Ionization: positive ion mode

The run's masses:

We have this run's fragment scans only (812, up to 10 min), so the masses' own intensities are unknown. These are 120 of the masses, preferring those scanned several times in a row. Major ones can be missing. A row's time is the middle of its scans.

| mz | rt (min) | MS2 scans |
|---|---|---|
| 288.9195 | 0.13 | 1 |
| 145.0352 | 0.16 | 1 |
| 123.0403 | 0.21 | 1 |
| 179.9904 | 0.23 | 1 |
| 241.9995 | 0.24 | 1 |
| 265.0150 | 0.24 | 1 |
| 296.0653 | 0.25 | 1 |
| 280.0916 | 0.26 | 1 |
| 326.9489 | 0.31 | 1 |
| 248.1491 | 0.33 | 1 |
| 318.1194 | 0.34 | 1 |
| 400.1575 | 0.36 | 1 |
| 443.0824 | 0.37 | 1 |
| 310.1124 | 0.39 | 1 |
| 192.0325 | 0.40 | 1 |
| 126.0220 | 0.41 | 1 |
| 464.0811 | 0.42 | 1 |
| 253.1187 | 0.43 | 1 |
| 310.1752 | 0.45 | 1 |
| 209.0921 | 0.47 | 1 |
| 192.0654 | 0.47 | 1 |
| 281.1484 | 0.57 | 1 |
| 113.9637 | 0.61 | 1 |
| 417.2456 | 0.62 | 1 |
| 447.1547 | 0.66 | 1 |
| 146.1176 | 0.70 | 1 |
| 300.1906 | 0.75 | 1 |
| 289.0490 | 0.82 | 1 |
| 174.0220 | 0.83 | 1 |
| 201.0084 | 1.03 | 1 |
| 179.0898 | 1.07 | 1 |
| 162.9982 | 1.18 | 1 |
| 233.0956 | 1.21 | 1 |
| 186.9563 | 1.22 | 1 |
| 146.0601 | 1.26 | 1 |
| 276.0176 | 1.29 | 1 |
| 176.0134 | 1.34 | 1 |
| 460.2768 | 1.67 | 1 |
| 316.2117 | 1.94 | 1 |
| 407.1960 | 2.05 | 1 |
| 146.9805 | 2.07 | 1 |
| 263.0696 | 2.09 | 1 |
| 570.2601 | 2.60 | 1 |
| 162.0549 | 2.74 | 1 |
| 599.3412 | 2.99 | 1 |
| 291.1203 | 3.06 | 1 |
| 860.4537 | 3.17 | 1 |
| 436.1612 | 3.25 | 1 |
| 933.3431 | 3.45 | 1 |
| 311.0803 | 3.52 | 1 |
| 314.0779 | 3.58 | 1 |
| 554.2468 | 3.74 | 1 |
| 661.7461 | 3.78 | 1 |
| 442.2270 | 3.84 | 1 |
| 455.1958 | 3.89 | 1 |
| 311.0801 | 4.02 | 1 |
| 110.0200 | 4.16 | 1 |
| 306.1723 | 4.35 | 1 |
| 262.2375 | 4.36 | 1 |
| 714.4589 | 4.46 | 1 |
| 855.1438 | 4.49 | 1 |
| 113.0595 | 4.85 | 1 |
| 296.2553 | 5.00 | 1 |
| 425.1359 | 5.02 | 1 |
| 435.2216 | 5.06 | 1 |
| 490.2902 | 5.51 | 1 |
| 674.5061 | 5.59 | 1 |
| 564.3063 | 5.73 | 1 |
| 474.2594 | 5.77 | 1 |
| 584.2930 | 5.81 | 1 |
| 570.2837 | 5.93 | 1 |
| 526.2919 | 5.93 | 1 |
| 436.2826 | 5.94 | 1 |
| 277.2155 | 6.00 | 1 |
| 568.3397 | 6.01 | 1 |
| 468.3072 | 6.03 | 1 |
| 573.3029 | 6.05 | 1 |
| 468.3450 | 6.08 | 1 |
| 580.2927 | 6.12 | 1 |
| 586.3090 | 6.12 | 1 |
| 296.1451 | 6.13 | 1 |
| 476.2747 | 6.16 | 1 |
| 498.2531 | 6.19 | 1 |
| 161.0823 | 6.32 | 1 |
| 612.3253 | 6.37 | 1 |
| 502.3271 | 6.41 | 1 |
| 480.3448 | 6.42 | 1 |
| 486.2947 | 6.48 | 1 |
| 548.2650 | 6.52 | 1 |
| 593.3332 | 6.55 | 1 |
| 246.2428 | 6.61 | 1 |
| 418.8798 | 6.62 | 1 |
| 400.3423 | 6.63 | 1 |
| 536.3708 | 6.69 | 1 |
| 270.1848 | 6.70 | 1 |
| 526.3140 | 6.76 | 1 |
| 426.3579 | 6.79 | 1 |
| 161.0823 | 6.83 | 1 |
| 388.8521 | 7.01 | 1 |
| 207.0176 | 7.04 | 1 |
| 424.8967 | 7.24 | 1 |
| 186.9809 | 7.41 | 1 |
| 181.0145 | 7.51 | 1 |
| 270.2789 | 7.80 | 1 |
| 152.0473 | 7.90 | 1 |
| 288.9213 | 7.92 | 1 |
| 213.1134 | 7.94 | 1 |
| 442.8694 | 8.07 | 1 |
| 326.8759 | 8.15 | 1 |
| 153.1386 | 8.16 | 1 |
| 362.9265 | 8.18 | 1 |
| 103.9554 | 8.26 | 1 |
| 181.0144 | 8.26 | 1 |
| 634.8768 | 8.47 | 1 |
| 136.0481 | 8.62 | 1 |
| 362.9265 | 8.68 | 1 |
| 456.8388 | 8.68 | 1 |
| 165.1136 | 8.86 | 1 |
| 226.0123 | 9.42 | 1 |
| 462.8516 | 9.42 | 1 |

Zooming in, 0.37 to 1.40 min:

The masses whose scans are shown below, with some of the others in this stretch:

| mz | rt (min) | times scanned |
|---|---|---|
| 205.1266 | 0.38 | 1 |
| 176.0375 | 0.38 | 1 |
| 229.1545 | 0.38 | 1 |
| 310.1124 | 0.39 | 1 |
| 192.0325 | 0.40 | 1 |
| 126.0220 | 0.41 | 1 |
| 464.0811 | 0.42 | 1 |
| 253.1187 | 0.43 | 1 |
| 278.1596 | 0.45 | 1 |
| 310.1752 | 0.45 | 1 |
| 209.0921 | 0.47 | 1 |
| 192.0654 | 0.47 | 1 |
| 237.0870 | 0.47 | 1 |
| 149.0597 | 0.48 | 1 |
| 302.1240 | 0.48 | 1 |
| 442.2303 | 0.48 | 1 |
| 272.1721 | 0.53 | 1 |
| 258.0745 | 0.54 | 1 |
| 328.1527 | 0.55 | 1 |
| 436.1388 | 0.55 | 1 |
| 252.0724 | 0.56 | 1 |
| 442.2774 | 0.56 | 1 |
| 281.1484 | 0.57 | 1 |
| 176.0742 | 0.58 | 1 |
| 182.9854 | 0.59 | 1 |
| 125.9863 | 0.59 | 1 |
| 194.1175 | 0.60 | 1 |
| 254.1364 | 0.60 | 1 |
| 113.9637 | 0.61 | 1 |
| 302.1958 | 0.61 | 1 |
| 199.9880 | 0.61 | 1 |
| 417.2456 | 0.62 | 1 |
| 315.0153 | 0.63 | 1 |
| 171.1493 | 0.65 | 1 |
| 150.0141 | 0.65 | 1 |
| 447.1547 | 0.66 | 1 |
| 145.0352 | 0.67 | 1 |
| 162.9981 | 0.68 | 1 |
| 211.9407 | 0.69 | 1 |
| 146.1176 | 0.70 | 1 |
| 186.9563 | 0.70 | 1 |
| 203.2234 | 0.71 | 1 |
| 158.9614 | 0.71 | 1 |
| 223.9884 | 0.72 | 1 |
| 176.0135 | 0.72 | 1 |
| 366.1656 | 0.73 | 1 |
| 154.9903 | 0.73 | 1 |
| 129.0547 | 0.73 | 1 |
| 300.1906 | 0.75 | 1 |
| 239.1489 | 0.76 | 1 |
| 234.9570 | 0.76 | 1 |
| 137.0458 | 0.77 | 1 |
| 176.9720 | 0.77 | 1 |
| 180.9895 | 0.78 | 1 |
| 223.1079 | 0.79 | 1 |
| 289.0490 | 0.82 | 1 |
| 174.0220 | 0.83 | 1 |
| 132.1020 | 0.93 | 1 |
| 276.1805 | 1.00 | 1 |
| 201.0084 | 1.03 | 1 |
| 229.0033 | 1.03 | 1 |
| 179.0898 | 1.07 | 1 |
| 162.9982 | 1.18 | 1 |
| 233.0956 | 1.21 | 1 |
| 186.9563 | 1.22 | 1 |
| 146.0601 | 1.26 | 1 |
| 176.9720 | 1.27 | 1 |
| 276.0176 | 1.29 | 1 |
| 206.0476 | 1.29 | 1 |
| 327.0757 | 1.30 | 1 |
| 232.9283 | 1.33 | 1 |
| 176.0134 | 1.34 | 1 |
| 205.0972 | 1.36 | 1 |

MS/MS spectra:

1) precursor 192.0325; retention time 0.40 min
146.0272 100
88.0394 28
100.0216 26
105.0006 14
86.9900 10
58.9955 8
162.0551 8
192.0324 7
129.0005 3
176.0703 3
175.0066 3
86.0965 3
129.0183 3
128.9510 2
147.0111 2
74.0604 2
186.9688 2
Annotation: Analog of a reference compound (O=C(O)CC(NCCS)C(=O)O); mass difference -2.0157, -H2. 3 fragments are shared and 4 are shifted. Formula C6H9NO4S, [M+H]+. Likely change: two fewer hydrogens (one more ring or double bond). Treat the relationship as a lead only.
Fragment ions:
58.9955 C2H3S+
86.9900 C3H3OS+
88.0394 C3H6NO2+
100.0216 C4H6NS+ loss of C2H4O4
105.0006 C3H5O2S+ loss of C3H5NO2
129.0005 C5H5O2S+ loss of CH5NO2
146.0272 C5H8NO2S+ loss of CH2O2
192.0324 C6H10NO4S+ (precursor)

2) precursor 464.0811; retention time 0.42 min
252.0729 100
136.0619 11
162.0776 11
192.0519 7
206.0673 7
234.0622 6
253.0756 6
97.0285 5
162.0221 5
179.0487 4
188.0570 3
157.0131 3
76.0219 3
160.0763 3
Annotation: [M+H]+ of 2-[[9-[(2S,3S,4R,5R)-3,4-dihydroxy-5-(phosphonooxymethyl)oxolan-2-yl]purin-6-yl]amino]butanedioic acid (C14H18N5O11P); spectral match. O=C(O)CC(Nc1ncnc2c1ncn2C1OC(COP(=O)(O)O)C(O)C1O)C(=O)O. (Nucleosides, nucleotides, and analogues > Purine nucleotides).
Fragment ions:
97.0285 C5H5O2+
136.0619 C5H6N5+ protonated adenine
162.0776 C7H8N5+
188.0570 C8H6N5O+
192.0519 C7H6N5O2+
206.0673 C8H8N5O2+
234.0622 C9H8N5O3+
252.0729 C9H10N5O4+ (*n1cnc2c(NC(CC(=O)O)C(=O)O)ncnc21)

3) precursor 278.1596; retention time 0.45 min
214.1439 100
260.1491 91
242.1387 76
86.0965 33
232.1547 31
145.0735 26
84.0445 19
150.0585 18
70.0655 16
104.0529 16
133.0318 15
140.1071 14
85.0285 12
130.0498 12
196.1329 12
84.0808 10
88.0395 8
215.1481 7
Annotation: C12H24NO6+; most likely C12H23NO6 as [M+H]+. No structure assigned.
Fragment ions:
70.0655 C4H8N+
84.0445 C4H6NO+
84.0808 C5H10N+
85.0285 C4H5O2+
86.0965 C5H12N+
88.0395 C3H6NO2+
130.0498 C5H8NO3+
140.1071 C8H14NO+
196.1329 C11H18NO2+
214.1439 C11H20NO3+ loss of CH2O2 + H2O
232.1547 C11H22NO4+ loss of CH2O2
242.1387 C12H20NO4+ loss of 2 H2O
260.1491 C12H22NO5+ loss of H2O

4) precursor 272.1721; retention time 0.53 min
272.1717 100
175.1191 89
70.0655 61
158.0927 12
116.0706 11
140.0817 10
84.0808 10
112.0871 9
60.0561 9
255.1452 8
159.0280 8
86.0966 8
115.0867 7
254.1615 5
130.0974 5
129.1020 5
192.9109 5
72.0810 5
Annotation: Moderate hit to Prolylarginine, N=C(N)NCCCC(NC(=O)C1CCCN1)C(=O)O; C11H21N5O3 as [M+H]+. The formula is firmer than the structure. Class: Carboxylic acids and derivatives.
Fragment ions:
70.0655 C4H8N+
72.0810 C4H10N+
84.0808 C5H10N+
112.0871 C5H10N3+
115.0867 C5H11N2O+
116.0706 C5H10NO2+
140.0817 C6H10N3O+
158.0927 C6H12N3O2+
175.1191 C6H15N4O2+ loss of C5H7NO
254.1615 C11H20N5O2+ loss of H2O
255.1452 C11H19N4O3+ loss of NH3
272.1717 C11H22N5O3+ (precursor)

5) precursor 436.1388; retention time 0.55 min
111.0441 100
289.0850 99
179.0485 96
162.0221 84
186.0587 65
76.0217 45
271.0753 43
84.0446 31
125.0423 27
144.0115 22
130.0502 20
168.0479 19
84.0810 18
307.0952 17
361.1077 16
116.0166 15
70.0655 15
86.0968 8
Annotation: C16H26N3O9S+; most likely C16H25N3O9S as [M+H]+. No structure assigned. Class: Carboxylic acids and derivatives.
Fragment ions:
70.0655 C4H8N+
76.0217 C2H6NS+
84.0446 C4H6NO+
84.0810 C5H10N+
86.0968 C5H12N+
111.0441 C6H7O2+
116.0166 C4H6NOS+
125.0423 C7H9S+
130.0502 C5H8NO3+
144.0115 C5H6NO2S+
162.0221 C5H8NO3S+
168.0479 C8H10NOS+
186.0587 C8H12NO2S+
271.0753 C11H15N2O4S+
289.0850 C11H17N2O5S+
307.0952 C11H19N2O6S+
361.1077 C14H21N2O7S+ loss of C2H5NO2

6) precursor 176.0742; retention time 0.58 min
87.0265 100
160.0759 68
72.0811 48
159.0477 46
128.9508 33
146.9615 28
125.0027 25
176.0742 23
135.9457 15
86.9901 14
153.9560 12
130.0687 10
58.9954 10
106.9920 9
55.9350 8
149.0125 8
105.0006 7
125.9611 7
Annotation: C7H14NO2S+; most likely C7H13NO2S as [M+H]+. No structure assigned. Class: Carboxylic acids and derivatives.
Possible structures for C7H13NO2S [M+H]+ (probability):
5,6-dimethylthiomorpholine-3-carboxylic acid, CC1NC(C(=O)O)CSC1C: 30%
2-propan-2-yl-1,3-thiazolidine-4-carboxylic acid, CC(C)C1NC(C(=O)O)CS1: 11%
2-propyl-1,3-thiazolidine-4-carboxylic acid, CCCC1NC(C(=O)O)CS1: 9%
other: 50%
Fragment ions:
58.9954 C2H3S+
72.0811 C4H10N+
86.9901 C3H3OS+ loss of C4H11NO
87.0265 C4H7S+ loss of C3H7NO2
105.0006 C3H5O2S+ loss of C4H9N
130.0687 C6H12NS+ loss of CH2O2
159.0477 C7H11O2S+ loss of NH3
176.0742 C7H14NO2S+ (precursor)

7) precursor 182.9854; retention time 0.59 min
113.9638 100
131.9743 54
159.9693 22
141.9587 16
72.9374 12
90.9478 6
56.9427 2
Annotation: Likely inorganic or metal-containing ion.

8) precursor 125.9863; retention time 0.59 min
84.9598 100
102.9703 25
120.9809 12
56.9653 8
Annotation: Likely calcium adduct ion: CaC3H4NO2+.

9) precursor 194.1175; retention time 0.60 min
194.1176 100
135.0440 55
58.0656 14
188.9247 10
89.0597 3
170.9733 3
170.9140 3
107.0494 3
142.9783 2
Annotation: Tentatively (4-carboxyphenyl)methyl-trimethylazanium, C[N+](C)(C)Cc1ccc(C(=O)O)cc1 (C11H16NO2, [M]+).
Possible structures for C11H16NO2 [M]+ (probability):
(4-carboxyphenyl)methyl-trimethylazanium, C[N+](C)(C)Cc1ccc(C(=O)O)cc1: 55%
(3-carboxyphenyl)methyl-trimethylazanium, C[N+](C)(C)Cc1cccc(C(=O)O)c1: 6%
other: 39%
Fragment ions:
58.0656 C3H8N+
107.0494 C7H7O+ loss of C4H9NO
135.0440 C8H7O2+ loss of C3H9N
194.1176 C11H16NO2+ (precursor)

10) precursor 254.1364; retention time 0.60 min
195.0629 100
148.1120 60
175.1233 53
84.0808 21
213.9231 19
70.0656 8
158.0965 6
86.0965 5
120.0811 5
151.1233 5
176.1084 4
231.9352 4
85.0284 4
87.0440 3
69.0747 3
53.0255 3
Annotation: Ion formula probably C11H21NNaO4+.
Fragment ions:
70.0656 C4H8N+
84.0808 C5H10N+
86.0965 C5H12N+
120.0811 C8H10N+
148.1120 C10H14N+
158.0965 C11H12N+
195.0629 C8H12NaO4+ loss of C3H9N

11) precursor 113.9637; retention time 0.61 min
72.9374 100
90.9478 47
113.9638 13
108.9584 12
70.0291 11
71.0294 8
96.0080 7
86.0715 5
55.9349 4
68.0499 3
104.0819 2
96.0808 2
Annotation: Likely iron adduct ion: FeC2H4NO+.

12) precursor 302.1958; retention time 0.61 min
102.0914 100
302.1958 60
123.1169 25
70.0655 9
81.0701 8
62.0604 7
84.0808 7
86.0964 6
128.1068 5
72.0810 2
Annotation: Tentatively CC1(C)CC(OC(=O)CCC(=O)O)CC(C)(C)N1CCO (C15H27NO5, [M+H]+).
Possible structures for C15H27NO5 [M+H]+ (probability):
CC1(C)CC(OC(=O)CCC(=O)O)CC(C)(C)N1CCO: 63%
CC1(C)CC(O)CC(C)(C)N1CCOC(=O)CCC(=O)O: 5%
CCON1C(C)(C)CC(OC(=O)CCC(=O)O)CC1(C)C: 4%
CC(O)N1C(C)(C)CC(OC(=O)CCC(=O)O)CC1(C)C: 3%
other: 25%
Fragment ions:
62.0604 C2H8NO+
70.0655 C4H8N+
81.0701 C6H9+
84.0808 C5H10N+
86.0964 C5H12N+
102.0914 C5H12NO+
123.1169 C9H15+
128.1068 C7H14NO+
302.1958 C15H28NO5+ (precursor)

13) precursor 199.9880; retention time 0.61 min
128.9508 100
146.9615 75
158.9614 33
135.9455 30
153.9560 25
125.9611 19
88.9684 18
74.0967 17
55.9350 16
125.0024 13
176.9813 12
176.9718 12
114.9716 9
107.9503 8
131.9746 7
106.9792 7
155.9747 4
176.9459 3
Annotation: Likely inorganic or metal-containing ion.

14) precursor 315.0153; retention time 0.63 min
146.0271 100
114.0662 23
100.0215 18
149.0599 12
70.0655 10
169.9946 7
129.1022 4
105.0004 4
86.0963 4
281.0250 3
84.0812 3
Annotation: Small ions: 114.0662 C4H8N3O+, 70.0655 C4H8N+.

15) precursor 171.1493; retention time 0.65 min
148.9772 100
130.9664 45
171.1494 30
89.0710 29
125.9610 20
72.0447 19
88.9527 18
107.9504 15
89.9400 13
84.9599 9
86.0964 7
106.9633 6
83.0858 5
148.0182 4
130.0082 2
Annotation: Ion formula probably C9H19N2O+. Much of the strong signal is not assigned to this ion.

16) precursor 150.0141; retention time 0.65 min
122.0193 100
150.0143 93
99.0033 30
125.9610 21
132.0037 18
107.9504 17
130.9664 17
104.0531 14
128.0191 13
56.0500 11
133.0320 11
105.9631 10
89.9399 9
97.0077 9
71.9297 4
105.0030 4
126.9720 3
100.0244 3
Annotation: Mass differences fit H2O to 132.0037, CO to 122.0193.

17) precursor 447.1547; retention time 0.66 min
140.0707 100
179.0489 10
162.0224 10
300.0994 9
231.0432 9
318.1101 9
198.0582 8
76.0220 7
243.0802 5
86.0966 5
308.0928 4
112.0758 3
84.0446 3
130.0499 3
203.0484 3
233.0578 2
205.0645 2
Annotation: C17H27N4O8S+; most likely C17H26N4O8S as [M+H]+. No structure assigned. Class: Carboxylic acids and derivatives.
Fragment ions:
76.0220 C2H6NS+
86.0966 C5H12N+
140.0707 C7H10NO2+
162.0224 C5H8NO3S+
198.0582 C9H12NO2S+
243.0802 C10H15N2O3S+

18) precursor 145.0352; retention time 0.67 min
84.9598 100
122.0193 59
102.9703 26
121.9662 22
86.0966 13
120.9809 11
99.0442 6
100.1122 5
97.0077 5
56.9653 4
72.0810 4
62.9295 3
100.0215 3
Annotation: Small ions: 99.0442 C5H7O2+.

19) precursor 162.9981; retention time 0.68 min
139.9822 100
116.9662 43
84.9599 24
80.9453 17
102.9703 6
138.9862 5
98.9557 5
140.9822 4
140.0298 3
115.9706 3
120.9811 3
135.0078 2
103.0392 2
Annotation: Likely inorganic or metal-containing ion. This scan alone may not settle the call.

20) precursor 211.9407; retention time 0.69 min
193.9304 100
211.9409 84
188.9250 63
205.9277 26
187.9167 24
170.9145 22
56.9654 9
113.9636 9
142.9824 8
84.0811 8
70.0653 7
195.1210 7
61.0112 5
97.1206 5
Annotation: Likely inorganic or metal-containing ion.

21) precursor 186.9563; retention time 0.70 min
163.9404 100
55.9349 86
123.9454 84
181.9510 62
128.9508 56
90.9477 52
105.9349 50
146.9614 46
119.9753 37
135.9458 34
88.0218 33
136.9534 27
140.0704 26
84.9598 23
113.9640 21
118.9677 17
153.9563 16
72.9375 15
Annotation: Likely inorganic or metal-containing ion.

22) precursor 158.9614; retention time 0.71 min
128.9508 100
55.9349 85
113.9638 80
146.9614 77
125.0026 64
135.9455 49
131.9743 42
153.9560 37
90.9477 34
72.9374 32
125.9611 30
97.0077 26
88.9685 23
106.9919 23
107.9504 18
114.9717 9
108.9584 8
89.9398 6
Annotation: Likely salt cluster ion.

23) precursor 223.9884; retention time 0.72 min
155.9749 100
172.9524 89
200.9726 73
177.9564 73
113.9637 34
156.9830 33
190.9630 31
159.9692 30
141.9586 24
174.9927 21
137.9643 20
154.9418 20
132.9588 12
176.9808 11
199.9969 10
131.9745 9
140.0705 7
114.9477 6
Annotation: Likely inorganic or metal-containing ion.

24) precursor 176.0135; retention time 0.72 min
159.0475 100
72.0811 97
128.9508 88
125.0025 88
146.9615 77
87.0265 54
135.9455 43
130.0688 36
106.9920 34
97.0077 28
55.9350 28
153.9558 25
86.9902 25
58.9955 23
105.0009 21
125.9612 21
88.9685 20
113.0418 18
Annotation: Likely iron adduct ion: FeC5H12O3+. This scan alone may not settle the call.

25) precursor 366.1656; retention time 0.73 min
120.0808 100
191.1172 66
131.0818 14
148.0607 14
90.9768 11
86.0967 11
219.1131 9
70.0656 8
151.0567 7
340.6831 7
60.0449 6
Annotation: C17H24N3O6+; most likely C17H23N3O6 as [M+H]+. No structure assigned.
Possible structures for C17H23N3O6 [M+H]+ (probability):
Ala-Phe-Glu, CC(N)C(=O)NC(Cc1ccccc1)C(=O)NC(CCC(=O)O)C(=O)O: 13%
Phe-Ala-Glu, CC(NC(=O)C(N)Cc1ccccc1)C(=O)NC(CCC(=O)O)C(=O)O: 7%
other: 80%
Fragment ions:
60.0449 C2H6NO+
70.0656 C4H8N+
86.0967 C5H12N+
120.0808 C8H10N+
131.0818 C5H11N2O2+
148.0607 C5H10NO4+
191.1172 C11H15N2O+
219.1131 C12H15N2O2+

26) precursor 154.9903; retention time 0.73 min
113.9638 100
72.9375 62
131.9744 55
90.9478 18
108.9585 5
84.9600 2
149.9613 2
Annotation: Likely inorganic or metal-containing ion.

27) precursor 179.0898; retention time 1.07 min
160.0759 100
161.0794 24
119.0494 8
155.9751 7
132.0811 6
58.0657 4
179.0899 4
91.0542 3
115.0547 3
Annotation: Tentatively 5-Hydroxytryptophol, OCCc1c[nH]c2ccc(O)cc12 (C10H11NO2, [M+H]+). The selected precursor is its M+1 isotope peak.

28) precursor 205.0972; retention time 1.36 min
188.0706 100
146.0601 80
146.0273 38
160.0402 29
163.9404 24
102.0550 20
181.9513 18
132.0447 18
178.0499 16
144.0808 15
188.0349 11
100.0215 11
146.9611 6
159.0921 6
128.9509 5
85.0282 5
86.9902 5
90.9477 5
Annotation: C11H13N2O2+; most likely C11H12N2O2 as [M+H]+. No structure assigned.
Possible structures for C11H12N2O2 [M+H]+ (probability):
Tryptophan, NC(Cc1c[nH]c2ccccc12)C(=O)O: 12%
2-(1H-indol-3-ylmethylamino)acetic acid, O=C(O)CNCc1c[nH]c2ccccc12: 9%
other: 79%
Fragment ions:
85.0282 C4H5O2+
102.0550 C4H8NO2+
132.0447 C8H6NO+ loss of C3H7NO
144.0808 C10H10N+ loss of CH3NO2
146.0601 C9H8NO+ loss of C2H5NO
159.0921 C10H11N2+ loss of CH2O2
160.0402 C9H6NO2+ loss of C2H7N
188.0706 C11H10NO2+ loss of NH3

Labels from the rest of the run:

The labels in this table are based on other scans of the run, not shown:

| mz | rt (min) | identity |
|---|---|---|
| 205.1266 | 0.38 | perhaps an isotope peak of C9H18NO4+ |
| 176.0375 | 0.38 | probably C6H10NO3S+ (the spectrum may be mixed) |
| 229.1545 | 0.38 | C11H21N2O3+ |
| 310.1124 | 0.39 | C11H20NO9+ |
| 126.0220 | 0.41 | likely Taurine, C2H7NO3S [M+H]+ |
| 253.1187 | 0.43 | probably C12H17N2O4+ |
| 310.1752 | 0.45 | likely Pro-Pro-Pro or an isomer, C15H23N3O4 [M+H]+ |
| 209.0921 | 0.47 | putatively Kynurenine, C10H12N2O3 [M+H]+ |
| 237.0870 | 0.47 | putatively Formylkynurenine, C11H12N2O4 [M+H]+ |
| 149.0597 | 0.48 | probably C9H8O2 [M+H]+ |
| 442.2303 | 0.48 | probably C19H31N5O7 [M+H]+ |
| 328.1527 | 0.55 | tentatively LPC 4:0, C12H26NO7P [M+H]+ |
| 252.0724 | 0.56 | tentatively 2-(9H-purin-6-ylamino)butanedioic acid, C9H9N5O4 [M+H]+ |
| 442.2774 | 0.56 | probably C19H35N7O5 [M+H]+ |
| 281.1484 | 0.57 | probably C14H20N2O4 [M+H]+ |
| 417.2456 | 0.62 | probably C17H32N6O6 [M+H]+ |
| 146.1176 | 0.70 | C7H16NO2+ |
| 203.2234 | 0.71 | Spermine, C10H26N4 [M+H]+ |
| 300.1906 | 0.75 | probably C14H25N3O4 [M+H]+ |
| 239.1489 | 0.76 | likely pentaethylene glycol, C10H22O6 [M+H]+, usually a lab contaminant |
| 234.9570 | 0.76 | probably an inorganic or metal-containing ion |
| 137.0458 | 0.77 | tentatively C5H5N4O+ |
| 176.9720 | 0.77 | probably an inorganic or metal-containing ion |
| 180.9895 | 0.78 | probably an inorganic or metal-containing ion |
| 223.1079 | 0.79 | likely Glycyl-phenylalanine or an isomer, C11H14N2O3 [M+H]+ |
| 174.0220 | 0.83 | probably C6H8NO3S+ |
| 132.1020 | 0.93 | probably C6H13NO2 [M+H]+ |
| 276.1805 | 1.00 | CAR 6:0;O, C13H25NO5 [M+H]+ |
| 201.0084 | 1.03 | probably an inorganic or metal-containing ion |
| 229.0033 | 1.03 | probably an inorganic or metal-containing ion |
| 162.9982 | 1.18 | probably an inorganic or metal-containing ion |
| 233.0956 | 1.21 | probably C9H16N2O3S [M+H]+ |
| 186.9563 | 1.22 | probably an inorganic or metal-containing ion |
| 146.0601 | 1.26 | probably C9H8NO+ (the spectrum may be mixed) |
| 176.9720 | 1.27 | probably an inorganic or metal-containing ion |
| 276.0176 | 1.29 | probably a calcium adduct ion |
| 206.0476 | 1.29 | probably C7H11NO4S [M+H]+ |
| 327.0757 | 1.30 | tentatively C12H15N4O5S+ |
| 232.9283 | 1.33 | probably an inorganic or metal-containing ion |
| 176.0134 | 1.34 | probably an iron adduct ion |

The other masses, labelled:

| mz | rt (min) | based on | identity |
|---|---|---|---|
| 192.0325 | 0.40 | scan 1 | probably C6H9NO4S [M+H]+ |
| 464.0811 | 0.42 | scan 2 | putatively 2-[[9-[(2S,3S,4R,5R)-3,4-dihydroxy-5-(phosphonooxymethyl)oxolan-2-yl]purin-6-yl]amino]butanedioic acid, C14H18N5O11P [M+H]+ |
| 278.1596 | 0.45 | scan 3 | probably C12H23NO6 [M+H]+ |
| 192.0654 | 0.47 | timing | probably [M+H-NH3]+ of the molecule that gives 209.0921 (putatively Kynurenine) |
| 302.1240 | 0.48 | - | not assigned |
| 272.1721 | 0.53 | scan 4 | tentatively Prolylarginine or an isomer, C11H21N5O3 [M+H]+ |
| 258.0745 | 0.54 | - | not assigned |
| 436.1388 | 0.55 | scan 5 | probably C16H25N3O9S [M+H]+ |
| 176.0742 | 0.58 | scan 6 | probably C7H13NO2S [M+H]+ |
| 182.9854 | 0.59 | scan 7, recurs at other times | probably an inorganic or metal-containing ion (perhaps background, or a peak's tail) |
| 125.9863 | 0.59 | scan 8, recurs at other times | probably a calcium adduct ion (perhaps background, or a peak's tail) |
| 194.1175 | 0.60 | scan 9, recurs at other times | tentatively (4-carboxyphenyl)methyl-trimethylazanium, C11H16NO2 [M]+, usually a lab contaminant (perhaps background, or a peak's tail) |
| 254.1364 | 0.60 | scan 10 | tentatively C11H21NNaO4+ |
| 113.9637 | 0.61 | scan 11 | probably an iron adduct ion |
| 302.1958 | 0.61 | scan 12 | tentatively CC1(C)CC(OC(=O)CCC(=O)O)CC(C)(C)N1CCO, C15H27NO5 [M+H]+, usually a lab contaminant |
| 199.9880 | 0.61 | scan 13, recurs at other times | probably an inorganic or metal-containing ion (perhaps background, or a peak's tail) |
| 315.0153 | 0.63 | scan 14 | not assigned |
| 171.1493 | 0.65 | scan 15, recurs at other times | tentatively C9H19N2O+ (the spectrum may be mixed) (perhaps background, or a peak's tail) |
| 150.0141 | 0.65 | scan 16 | not assigned |
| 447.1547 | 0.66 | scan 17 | probably C17H26N4O8S [M+H]+ |
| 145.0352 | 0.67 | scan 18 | not assigned |
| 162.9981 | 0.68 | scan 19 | probably an inorganic or metal-containing ion |
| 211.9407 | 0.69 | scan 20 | probably an inorganic or metal-containing ion |
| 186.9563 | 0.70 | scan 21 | probably an inorganic or metal-containing ion |
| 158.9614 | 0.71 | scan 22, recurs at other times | probably a salt cluster ion (perhaps background, or a peak's tail) |
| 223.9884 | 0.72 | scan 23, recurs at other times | probably an inorganic or metal-containing ion (perhaps background, or a peak's tail) |
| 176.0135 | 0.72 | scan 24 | probably an iron adduct ion |
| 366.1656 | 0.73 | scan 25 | probably C17H23N3O6 [M+H]+ |
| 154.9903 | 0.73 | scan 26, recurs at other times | probably an inorganic or metal-containing ion (perhaps background, or a peak's tail) |
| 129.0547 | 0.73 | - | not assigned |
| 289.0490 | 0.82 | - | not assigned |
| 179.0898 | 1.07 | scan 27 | perhaps an isotope peak of C10H12NO2+ |
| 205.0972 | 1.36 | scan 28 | probably C11H12N2O2 [M+H]+ |

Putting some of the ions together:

- At 0.47 min, 2 masses probably come from one molecule, putatively Kynurenine (C10H12N2O3): 209.0921 [M+H]+ and 192.0654 [M+H-NH3]+.